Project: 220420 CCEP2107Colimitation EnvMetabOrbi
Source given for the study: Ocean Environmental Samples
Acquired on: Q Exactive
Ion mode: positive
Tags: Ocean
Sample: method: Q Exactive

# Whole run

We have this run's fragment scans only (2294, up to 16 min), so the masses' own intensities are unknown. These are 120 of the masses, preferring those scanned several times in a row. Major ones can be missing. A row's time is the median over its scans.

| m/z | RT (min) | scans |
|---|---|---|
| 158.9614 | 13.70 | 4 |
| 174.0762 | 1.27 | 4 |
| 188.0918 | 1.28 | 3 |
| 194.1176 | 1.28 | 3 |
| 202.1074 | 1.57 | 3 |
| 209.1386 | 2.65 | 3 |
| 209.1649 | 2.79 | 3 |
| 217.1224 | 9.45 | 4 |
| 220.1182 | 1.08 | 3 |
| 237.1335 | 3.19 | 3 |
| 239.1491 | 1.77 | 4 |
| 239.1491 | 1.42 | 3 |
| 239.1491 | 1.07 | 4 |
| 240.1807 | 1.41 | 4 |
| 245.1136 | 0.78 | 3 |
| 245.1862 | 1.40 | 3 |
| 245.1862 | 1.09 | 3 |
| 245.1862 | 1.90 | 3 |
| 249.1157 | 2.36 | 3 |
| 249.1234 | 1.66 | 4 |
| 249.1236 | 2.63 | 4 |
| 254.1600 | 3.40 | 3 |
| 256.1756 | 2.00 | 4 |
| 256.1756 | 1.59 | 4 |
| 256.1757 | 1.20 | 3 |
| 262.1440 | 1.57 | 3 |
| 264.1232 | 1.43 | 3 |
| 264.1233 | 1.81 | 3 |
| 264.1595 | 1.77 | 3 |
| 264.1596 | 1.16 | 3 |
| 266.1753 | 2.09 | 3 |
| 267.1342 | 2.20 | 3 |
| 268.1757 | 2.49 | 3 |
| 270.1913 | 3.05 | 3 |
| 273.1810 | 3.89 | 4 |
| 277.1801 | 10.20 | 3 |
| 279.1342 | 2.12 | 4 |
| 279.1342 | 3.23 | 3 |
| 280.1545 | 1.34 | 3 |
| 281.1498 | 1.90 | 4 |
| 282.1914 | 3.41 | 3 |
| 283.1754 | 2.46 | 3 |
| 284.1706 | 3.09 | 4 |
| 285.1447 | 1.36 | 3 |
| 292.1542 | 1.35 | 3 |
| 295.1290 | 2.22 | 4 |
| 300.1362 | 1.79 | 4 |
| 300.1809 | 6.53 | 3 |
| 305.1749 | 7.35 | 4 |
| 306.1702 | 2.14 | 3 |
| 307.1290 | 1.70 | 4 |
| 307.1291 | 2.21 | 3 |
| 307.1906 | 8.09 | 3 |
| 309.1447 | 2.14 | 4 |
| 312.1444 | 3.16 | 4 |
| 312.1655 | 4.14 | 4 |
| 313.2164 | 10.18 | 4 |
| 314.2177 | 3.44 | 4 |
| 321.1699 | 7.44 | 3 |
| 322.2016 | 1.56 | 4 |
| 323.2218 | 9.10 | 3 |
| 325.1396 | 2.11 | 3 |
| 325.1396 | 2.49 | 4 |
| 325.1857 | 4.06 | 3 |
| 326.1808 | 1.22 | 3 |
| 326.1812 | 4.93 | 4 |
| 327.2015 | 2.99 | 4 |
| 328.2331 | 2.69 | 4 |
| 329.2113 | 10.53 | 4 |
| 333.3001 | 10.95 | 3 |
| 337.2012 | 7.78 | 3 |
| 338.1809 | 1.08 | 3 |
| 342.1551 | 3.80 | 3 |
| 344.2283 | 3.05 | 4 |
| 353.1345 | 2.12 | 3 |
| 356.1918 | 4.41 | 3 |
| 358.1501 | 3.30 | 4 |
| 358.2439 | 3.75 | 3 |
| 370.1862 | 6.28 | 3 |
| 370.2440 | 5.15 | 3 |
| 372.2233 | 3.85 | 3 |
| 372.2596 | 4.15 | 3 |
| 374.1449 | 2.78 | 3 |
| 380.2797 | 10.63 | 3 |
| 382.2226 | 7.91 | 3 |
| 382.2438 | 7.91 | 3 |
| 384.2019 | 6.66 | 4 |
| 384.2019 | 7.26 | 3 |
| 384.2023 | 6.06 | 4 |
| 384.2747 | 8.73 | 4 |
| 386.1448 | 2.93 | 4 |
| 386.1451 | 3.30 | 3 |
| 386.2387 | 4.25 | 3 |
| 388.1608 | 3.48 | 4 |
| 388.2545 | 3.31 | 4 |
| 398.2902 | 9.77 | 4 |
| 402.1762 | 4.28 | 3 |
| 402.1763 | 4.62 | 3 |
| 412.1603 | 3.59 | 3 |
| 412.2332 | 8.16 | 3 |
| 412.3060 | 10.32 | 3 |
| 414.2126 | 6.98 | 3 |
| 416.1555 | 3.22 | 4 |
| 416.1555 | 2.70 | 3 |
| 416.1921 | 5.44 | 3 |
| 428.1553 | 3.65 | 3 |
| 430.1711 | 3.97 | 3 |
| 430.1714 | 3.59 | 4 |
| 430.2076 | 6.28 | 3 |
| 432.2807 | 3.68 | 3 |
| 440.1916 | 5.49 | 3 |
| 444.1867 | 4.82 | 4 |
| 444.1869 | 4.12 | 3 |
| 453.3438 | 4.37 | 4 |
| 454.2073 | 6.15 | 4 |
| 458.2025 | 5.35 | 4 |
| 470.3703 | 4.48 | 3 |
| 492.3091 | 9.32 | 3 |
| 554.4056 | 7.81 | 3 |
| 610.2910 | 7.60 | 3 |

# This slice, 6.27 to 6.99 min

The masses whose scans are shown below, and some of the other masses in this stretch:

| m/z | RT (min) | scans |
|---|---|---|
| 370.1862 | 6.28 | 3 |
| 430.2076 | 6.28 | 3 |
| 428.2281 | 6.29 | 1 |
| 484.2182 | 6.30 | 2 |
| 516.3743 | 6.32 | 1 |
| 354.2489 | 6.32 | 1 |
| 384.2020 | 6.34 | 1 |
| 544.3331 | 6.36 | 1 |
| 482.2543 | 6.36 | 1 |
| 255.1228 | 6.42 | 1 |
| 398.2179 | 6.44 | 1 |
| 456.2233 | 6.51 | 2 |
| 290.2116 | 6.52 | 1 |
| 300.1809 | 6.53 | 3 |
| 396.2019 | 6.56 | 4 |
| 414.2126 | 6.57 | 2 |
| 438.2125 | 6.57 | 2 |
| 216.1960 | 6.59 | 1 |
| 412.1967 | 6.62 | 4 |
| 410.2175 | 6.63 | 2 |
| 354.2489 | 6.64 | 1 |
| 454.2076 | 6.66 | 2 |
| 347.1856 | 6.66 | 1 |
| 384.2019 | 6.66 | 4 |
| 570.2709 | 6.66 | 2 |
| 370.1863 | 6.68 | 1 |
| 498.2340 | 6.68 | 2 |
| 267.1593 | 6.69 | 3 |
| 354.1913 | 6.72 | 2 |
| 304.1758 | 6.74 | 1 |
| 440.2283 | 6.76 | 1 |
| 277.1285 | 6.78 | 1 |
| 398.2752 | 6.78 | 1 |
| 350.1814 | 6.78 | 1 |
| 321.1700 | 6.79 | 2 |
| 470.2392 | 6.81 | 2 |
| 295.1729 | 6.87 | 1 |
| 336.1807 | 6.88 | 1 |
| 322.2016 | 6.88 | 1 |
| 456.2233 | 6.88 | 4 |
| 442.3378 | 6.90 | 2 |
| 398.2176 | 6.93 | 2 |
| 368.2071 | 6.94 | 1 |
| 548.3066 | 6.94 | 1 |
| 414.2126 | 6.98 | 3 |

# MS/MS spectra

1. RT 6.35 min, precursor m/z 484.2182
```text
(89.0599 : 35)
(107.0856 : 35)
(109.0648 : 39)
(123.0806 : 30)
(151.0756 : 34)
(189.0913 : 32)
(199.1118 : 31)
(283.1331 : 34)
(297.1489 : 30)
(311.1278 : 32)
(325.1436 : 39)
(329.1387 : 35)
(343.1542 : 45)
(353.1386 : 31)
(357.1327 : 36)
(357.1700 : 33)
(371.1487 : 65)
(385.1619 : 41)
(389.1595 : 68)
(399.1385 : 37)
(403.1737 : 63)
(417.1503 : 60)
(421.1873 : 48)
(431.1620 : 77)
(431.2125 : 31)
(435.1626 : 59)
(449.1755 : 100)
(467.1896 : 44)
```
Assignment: Likely formula C23H30O10 ([M+NH4]+, ion C23H34NO10+).
Annotated peaks:
  89.0599: C4H9O2+
  107.0856: C8H11+
  109.0648: C7H9O+
  123.0806: C8H11O+
  151.0756: C9H11O2+
  189.0913: C12H13O2+
  199.1118: C14H15O+
  325.1436: C20H21O4+
  343.1542: C20H23O5+
  353.1386: C21H21O5+
  357.1327: C20H21O6+
  357.1700: C21H25O5+
  371.1487: C21H23O6+
  389.1595: C21H25O7+
  421.1873: C22H29O8+ (loss of CH5NO2)

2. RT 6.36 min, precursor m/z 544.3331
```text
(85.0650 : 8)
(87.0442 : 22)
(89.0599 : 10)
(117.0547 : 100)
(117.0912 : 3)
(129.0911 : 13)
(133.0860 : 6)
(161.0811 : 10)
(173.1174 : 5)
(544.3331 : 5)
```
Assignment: [M+NH4]+ of C24H46O12; a weak lead is C=CCOCCOCCOCCOCCOCCOCCOCCOCCOCCOCC(=O)OC or something close to it.
Candidates for C24H46O12 [M+NH4]+, with the chance of each:
  C=CCOCCOCCOCCOCCOCCOCCOCCOCCOCCOCC(=O)OC, p=0.39
  COC(=O)COCCOCCOCCOCCOCCOCCOCCOCCOC1CCCCO1, p=0.03
  something else, p=0.58
Annotated peaks:
  85.0650: C5H9O+
  87.0442: C4H7O2+
  89.0599: C4H9O2+
  117.0547: C5H9O3+
  129.0911: C7H13O2+
  133.0860: C6H13O3+
  161.0811: C7H13O4+
  173.1174: C9H17O3+
  544.3331: C24H50NO12+ (precursor)

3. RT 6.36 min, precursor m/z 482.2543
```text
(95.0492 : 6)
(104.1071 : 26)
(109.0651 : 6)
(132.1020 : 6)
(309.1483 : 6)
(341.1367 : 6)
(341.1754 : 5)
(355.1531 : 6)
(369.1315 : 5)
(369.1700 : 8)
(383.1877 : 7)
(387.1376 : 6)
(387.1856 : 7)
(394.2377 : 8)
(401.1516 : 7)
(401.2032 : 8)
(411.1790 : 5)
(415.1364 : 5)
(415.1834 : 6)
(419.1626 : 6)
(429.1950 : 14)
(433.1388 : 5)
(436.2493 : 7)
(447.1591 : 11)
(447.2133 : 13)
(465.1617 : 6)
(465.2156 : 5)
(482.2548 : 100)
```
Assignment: Mass differences fit CH2O2 to 436.2493. By mass alone: 132.1020 C6H14NO2+, 109.0651 C7H9O+, 104.1071 C5H14NO+, 95.0492 C6H7O+. Possible markers: 104.1071 (choline).

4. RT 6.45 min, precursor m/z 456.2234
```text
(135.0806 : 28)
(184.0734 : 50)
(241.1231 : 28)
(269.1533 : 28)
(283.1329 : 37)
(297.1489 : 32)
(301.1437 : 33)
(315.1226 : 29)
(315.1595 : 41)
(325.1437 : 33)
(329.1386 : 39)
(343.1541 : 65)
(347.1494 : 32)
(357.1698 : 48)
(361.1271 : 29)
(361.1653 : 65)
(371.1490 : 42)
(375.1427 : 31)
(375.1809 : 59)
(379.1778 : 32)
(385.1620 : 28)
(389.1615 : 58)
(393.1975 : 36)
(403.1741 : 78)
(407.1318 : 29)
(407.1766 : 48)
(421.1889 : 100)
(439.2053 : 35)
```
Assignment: By mass alone: 135.0806 C9H11O+.

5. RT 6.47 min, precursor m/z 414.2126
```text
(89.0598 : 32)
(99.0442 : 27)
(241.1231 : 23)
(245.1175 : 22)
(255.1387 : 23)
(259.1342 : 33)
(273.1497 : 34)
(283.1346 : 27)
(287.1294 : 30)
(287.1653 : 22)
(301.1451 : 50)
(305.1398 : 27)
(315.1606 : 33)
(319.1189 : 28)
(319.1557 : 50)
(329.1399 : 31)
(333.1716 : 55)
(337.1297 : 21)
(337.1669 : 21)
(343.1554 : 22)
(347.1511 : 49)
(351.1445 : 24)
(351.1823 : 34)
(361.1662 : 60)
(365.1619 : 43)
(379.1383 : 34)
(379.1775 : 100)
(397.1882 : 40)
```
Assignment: Likely formula C20H28O8 ([M+NH4]+, ion C20H32NO8+).

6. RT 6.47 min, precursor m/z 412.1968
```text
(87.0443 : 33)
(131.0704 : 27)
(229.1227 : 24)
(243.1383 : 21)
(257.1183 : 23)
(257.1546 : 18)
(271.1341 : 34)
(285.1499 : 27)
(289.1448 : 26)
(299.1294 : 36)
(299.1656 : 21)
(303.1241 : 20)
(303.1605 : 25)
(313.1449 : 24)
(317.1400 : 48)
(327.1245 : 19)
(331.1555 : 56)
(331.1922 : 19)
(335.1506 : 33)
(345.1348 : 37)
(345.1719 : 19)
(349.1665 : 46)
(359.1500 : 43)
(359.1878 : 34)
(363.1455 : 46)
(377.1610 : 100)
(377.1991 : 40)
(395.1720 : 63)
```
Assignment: Likely formula C20H26O8 ([M+NH4]+, ion C20H30NO8+).

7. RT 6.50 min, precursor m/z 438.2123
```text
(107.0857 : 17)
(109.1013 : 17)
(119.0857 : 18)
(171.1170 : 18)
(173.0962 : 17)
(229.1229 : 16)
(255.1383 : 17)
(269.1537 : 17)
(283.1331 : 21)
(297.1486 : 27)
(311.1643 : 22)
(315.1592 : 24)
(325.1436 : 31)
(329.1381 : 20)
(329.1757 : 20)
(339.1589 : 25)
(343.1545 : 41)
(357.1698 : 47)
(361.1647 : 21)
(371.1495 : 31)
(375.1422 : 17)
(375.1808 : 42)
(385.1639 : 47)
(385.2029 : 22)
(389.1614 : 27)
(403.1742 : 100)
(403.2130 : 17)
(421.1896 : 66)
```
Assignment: Likely formula C22H28O8 ([M+NH4]+, ion C22H32NO8+).
Annotated peaks:
  107.0857: C8H11+
  109.1013: C8H13+
  119.0857: C9H11+
  171.1170: C13H15+
  173.0962: C12H13O+
  229.1229: C15H17O2+
  255.1383: C17H19O2+ (loss of C5H13NO6)
  269.1537: C18H21O2+ (loss of C4H11NO6)
  297.1486: C19H21O3+
  311.1643: C20H23O3+
  315.1592: C19H23O4+ (loss of C3H9NO4)
  325.1436: C20H21O4+
  329.1381: C19H21O5+
  329.1757: C20H25O4+ (loss of C2H7NO4)
  339.1589: C21H23O4+
  343.1545: C20H23O5+
  357.1698: C21H25O5+
  361.1647: C20H25O6+ (loss of C2H7NO2)
  371.1495: C21H23O6+
  375.1808: C21H27O6+ (loss of CH5NO2)
  385.1639: C22H25O6+ (loss of 2 H2O + NH3)

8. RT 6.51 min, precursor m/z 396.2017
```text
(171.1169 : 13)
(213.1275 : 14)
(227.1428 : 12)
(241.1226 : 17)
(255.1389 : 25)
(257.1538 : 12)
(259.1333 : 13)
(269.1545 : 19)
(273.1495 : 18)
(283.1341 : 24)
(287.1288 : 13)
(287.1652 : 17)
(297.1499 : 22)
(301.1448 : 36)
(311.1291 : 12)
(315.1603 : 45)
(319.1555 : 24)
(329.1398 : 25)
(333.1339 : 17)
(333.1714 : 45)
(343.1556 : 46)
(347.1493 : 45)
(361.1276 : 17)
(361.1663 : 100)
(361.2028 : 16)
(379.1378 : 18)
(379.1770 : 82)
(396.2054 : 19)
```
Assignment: Likely formula C20H26O7 ([M+NH4]+, ion C20H30NO7+).

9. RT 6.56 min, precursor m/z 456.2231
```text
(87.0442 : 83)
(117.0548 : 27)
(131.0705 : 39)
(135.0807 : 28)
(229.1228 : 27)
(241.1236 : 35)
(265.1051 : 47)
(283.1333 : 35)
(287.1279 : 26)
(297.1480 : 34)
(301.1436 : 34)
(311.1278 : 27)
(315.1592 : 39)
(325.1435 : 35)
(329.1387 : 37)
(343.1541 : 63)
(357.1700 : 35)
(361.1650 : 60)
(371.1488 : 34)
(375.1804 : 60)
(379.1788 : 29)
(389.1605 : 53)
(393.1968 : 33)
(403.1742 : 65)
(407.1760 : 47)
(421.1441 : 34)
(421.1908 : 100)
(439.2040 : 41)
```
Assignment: Likely formula C22H30O9 ([M+NH4]+, ion C22H34NO9+).
Annotated peaks:
  87.0442: C4H7O2+
  117.0548: C5H9O3+
  131.0705: C6H11O3+
  135.0807: C9H11O+
  229.1228: C15H17O2+
  297.1480: C19H21O3+
  311.1278: C19H19O4+
  315.1592: C19H23O4+
  325.1435: C20H21O4+
  329.1387: C19H21O5+
  343.1541: C20H23O5+
  357.1700: C21H25O5+
  361.1650: C20H25O6+
  371.1488: C21H23O6+
  375.1804: C21H27O6+
  389.1605: C21H25O7+

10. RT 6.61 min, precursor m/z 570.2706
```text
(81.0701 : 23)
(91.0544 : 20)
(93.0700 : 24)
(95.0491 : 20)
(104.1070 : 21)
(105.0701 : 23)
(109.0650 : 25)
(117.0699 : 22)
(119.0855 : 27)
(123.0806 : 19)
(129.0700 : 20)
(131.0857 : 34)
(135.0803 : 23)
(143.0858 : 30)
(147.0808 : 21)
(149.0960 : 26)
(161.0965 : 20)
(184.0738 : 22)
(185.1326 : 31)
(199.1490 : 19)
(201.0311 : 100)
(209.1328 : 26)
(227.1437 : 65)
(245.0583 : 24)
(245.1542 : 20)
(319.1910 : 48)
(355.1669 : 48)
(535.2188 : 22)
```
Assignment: By mass alone: 149.0960 C10H13O+, 143.0858 C11H11+, 135.0803 C9H11O+, 131.0857 C10H11+, 129.0700 C10H9+, 123.0806 C8H11O+, 119.0855 C9H11+, 117.0699 C9H9+, 109.0650 C7H9O+, 105.0701 C8H9+, 104.1070 C5H14NO+, 95.0491 C6H7O+, 93.0700 C7H9+, 91.0544 C7H7+, 81.0701 C6H9+. Possible markers: 104.1070 (choline), 91.0544 (benzyl or tropylium).

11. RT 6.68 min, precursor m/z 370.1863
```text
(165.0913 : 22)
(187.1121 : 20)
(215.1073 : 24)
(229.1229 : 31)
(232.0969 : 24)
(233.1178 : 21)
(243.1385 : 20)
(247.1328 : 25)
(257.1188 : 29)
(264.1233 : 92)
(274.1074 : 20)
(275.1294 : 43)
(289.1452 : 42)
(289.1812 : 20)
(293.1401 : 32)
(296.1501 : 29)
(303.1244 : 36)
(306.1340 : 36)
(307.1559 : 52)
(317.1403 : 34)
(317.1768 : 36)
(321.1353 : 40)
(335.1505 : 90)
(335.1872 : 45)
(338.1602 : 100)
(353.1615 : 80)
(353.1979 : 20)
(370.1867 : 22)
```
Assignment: Ion formula C18H28NO7+; adduct and structure open.

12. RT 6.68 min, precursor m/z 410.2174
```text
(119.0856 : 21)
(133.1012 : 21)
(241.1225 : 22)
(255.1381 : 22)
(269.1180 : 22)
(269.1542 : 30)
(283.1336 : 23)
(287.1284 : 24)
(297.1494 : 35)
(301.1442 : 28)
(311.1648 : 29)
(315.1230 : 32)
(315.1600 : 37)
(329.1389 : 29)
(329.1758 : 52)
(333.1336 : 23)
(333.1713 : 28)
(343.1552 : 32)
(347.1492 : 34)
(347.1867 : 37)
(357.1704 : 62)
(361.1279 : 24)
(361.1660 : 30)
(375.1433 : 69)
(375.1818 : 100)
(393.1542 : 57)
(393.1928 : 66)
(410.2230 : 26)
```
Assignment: Likely formula C21H28O7 ([M+NH4]+, ion C21H32NO7+).
Annotated peaks:
  119.0856: C9H11+
  133.1012: C10H13+
  269.1542: C18H21O2+
  283.1336: C18H19O3+
  297.1494: C19H21O3+
  301.1442: C18H21O4+
  311.1648: C20H23O3+
  315.1230: C18H19O5+
  315.1600: C19H23O4+
  329.1389: C19H21O5+
  329.1758: C20H25O4+
  333.1336: C18H21O6+
  343.1552: C20H23O5+
  347.1492: C19H23O6+
  357.1704: C21H25O5+ (loss of 2 H2O + NH3)
  361.1660: C20H25O6+

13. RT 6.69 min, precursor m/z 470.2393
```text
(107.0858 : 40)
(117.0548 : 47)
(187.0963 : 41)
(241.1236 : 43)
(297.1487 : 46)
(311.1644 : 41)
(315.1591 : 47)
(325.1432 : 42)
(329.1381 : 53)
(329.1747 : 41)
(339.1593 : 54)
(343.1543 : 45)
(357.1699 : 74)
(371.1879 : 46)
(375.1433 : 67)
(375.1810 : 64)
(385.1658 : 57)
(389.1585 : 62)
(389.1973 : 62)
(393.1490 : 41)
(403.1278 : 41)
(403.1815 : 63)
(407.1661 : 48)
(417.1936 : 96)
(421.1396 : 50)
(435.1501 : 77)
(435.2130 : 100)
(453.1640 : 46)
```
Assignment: Likely formula C23H32O9 ([M+NH4]+, ion C23H36NO9+).
Annotated peaks:
  107.0858: C8H11+
  117.0548: C5H9O3+
  187.0963: C9H15O4+
  311.1644: C20H23O3+
  325.1432: C20H21O4+
  329.1747: C20H25O4+
  339.1593: C21H23O4+
  343.1543: C20H23O5+
  357.1699: C21H25O5+
  375.1433: C20H23O7+
  375.1810: C21H27O6+
  385.1658: C22H25O6+
  389.1973: C22H29O6+

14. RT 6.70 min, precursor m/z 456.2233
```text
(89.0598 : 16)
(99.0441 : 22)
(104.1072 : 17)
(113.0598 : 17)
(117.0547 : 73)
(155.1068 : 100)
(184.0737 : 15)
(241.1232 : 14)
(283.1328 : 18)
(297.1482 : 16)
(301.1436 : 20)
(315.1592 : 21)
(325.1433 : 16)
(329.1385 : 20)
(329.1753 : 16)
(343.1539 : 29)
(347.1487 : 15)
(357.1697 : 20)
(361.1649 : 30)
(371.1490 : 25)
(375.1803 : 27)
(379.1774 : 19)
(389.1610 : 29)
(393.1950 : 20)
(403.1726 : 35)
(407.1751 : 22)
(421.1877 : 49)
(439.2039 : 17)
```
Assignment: Likely formula C22H30O9 ([M+NH4]+, ion C22H34NO9+).
Annotated peaks:
  89.0598: C4H9O2+
  99.0441: C5H7O2+
  113.0598: C6H9O2+
  117.0547: C5H9O3+
  155.1068: C9H15O2+
  241.1232: C16H17O2+
  297.1482: C19H21O3+
  315.1592: C19H23O4+
  325.1433: C20H21O4+
  329.1385: C19H21O5+
  329.1753: C20H25O4+
  343.1539: C20H23O5+
  347.1487: C19H23O6+
  357.1697: C21H25O5+
  361.1649: C20H25O6+
  371.1490: C21H23O6+
  375.1803: C21H27O6+
  389.1610: C21H25O7+

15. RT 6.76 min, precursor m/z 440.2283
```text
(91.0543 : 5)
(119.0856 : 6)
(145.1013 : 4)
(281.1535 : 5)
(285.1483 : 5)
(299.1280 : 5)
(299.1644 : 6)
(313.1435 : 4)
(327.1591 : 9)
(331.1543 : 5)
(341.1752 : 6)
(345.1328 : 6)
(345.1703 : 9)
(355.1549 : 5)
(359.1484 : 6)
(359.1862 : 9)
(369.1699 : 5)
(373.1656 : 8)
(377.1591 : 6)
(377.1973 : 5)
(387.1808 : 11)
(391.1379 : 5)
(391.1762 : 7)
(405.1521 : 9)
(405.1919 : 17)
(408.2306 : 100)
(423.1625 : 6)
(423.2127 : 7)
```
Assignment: Likely formula C22H30O8 ([M+NH4]+, ion C22H34NO8+). Much of the strong signal is not assigned to this ion.

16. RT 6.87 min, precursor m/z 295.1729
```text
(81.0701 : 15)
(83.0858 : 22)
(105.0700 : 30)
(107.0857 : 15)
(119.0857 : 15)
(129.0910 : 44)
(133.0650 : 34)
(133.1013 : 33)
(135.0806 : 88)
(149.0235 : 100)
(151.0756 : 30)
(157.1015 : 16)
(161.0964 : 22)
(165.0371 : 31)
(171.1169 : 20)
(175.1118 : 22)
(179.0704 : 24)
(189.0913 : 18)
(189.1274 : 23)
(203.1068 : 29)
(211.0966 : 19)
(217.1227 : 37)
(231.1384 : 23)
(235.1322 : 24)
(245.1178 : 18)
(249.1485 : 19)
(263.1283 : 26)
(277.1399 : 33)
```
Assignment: By mass alone: 151.0756 C9H11O2+, 135.0806 C9H11O+, 133.1013 C10H13+, 129.0910 C7H13O2+, 119.0857 C9H11+, 107.0857 C8H11+, 105.0700 C8H9+, 83.0858 C6H11+, 81.0701 C6H9+.

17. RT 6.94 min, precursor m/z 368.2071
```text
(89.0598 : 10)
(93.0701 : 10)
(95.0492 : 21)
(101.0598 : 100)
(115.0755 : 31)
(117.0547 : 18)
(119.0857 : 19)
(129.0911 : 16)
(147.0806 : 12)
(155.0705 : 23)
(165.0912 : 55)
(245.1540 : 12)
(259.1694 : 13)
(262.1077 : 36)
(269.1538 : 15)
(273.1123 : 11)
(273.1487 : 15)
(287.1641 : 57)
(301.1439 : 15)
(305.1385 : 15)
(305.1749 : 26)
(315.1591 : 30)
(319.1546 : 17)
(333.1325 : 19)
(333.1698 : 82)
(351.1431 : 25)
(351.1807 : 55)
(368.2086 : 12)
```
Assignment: Likely formula C19H26O6 ([M+NH4]+, ion C19H30NO6+).
Annotated peaks:
  89.0598: C4H9O2+
  93.0701: C7H9+
  95.0492: C6H7O+
  101.0598: C5H9O2+
  115.0755: C6H11O2+
  117.0547: C5H9O3+
  119.0857: C9H11+
  129.0911: C7H13O2+
  147.0806: C10H11O+
  155.0705: C8H11O3+
  165.0912: C10H13O2+
  245.1540: C16H21O2+ (loss of C3H9NO4)
  259.1694: C17H23O2+ (loss of C2H7NO4)
  269.1538: C18H21O2+
  273.1123: C16H17O4+
  273.1487: C17H21O3+
  287.1641: C18H23O3+
  301.1439: C18H21O4+
  305.1385: C17H21O5+
  305.1749: C18H25O4+ (loss of CH5NO2)
  315.1591: C19H23O4+ (loss of 2 H2O + NH3)
  319.1546: C18H23O5+
  333.1698: C19H25O5+ (loss of H2O + NH3)
  351.1807: C19H27O6+ (loss of NH3)
  368.2086: C19H30NO6+ (precursor)

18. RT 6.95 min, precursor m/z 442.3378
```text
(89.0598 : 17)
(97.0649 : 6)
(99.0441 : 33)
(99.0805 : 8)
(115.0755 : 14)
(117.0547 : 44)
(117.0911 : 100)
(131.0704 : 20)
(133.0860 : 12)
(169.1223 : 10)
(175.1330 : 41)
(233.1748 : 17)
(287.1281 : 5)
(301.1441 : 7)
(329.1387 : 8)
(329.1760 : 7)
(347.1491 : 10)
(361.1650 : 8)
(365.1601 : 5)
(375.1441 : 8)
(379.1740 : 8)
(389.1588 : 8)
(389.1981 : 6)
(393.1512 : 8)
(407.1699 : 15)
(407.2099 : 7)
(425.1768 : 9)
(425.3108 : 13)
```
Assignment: [M+NH4]+ of C21H44O8; a weak lead is PPG (7), CC(O)COC(C)COC(C)COC(C)COC(C)COC(C)COC(C)CO or something close to it.
Candidates for C21H44O8 [M+NH4]+, with the chance of each:
  PPG (7), CC(O)COC(C)COC(C)COC(C)COC(C)COC(C)COC(C)CO, p=0.08
  OCCCOCCCOCCCOCCCOCCCOCCCOCCCO, p=0.03
  something else, p=0.89
Annotated peaks:
  89.0598: C4H9O2+
  97.0649: C6H9O+
  99.0441: C5H7O2+
  99.0805: C6H11O+
  115.0755: C6H11O2+
  117.0547: C5H9O3+
  117.0911: C6H13O2+
  131.0704: C6H11O3+
  133.0860: C6H13O3+
  169.1223: C10H17O2+
  175.1330: C9H19O3+
  233.1748: C12H25O4+
  425.3108: C21H45O8+ (loss of NH3)

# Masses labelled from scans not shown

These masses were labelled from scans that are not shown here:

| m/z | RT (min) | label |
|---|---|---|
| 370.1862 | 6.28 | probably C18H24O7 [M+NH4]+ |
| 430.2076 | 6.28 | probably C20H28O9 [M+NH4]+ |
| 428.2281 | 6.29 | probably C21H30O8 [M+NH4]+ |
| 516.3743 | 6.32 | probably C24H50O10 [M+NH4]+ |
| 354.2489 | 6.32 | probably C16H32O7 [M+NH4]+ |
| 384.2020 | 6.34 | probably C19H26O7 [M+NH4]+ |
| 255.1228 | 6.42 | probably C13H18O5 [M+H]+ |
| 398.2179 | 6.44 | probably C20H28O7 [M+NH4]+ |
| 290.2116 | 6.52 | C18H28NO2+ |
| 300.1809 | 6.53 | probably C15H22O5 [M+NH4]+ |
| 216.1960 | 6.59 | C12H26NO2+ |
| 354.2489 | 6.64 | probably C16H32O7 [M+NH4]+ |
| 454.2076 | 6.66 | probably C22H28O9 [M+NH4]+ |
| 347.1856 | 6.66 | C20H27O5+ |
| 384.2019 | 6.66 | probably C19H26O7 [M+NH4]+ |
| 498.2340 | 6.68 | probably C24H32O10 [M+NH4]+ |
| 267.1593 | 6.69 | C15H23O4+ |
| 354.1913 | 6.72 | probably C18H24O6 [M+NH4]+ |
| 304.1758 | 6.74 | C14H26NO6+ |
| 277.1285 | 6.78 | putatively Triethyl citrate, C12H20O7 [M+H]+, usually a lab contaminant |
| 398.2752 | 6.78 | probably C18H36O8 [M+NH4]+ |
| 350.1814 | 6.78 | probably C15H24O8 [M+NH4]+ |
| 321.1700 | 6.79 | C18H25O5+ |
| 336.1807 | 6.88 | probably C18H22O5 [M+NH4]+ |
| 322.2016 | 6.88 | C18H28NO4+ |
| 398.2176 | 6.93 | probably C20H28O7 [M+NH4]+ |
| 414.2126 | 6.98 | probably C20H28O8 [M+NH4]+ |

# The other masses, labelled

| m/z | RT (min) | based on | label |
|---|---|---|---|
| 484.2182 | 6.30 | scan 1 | probably C23H30O10 [M+NH4]+ |
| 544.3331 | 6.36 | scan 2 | tentatively C=CCOCCOCCOCCOCCOCCOCCOCCOCCOCCOCC(=O)OC or an isomer, C24H46O12 [M+NH4]+, usually a lab contaminant |
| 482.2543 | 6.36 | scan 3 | unknown |
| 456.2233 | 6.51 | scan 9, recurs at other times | probably C22H30O9 [M+NH4]+ (perhaps background, or a peak's tail) |
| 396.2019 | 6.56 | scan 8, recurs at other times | probably C20H26O7 [M+NH4]+ (perhaps background, or a peak's tail) |
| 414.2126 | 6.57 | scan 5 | probably C20H28O8 [M+NH4]+ |
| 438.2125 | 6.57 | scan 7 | probably C22H28O8 [M+NH4]+ |
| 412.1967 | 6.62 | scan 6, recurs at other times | probably C20H26O8 [M+NH4]+ (perhaps background, or a peak's tail) |
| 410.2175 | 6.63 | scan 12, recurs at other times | probably C21H28O7 [M+NH4]+ (perhaps background, or a peak's tail) |
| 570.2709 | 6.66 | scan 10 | unknown |
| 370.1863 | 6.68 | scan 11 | probably C18H28NO7+ |
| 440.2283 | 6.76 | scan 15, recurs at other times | probably C22H30O8 [M+NH4]+ (the spectrum may be mixed) (perhaps background, or a peak's tail) |
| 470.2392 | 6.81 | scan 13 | probably C23H32O9 [M+NH4]+ |
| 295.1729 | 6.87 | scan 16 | unknown |
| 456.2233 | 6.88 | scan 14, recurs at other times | probably C22H30O9 [M+NH4]+ (perhaps background, or a peak's tail) |
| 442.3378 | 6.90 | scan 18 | tentatively PPG (7) or an isomer, C21H44O8 [M+NH4]+, usually a lab contaminant |
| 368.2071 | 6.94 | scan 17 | probably C19H26O6 [M+NH4]+ |
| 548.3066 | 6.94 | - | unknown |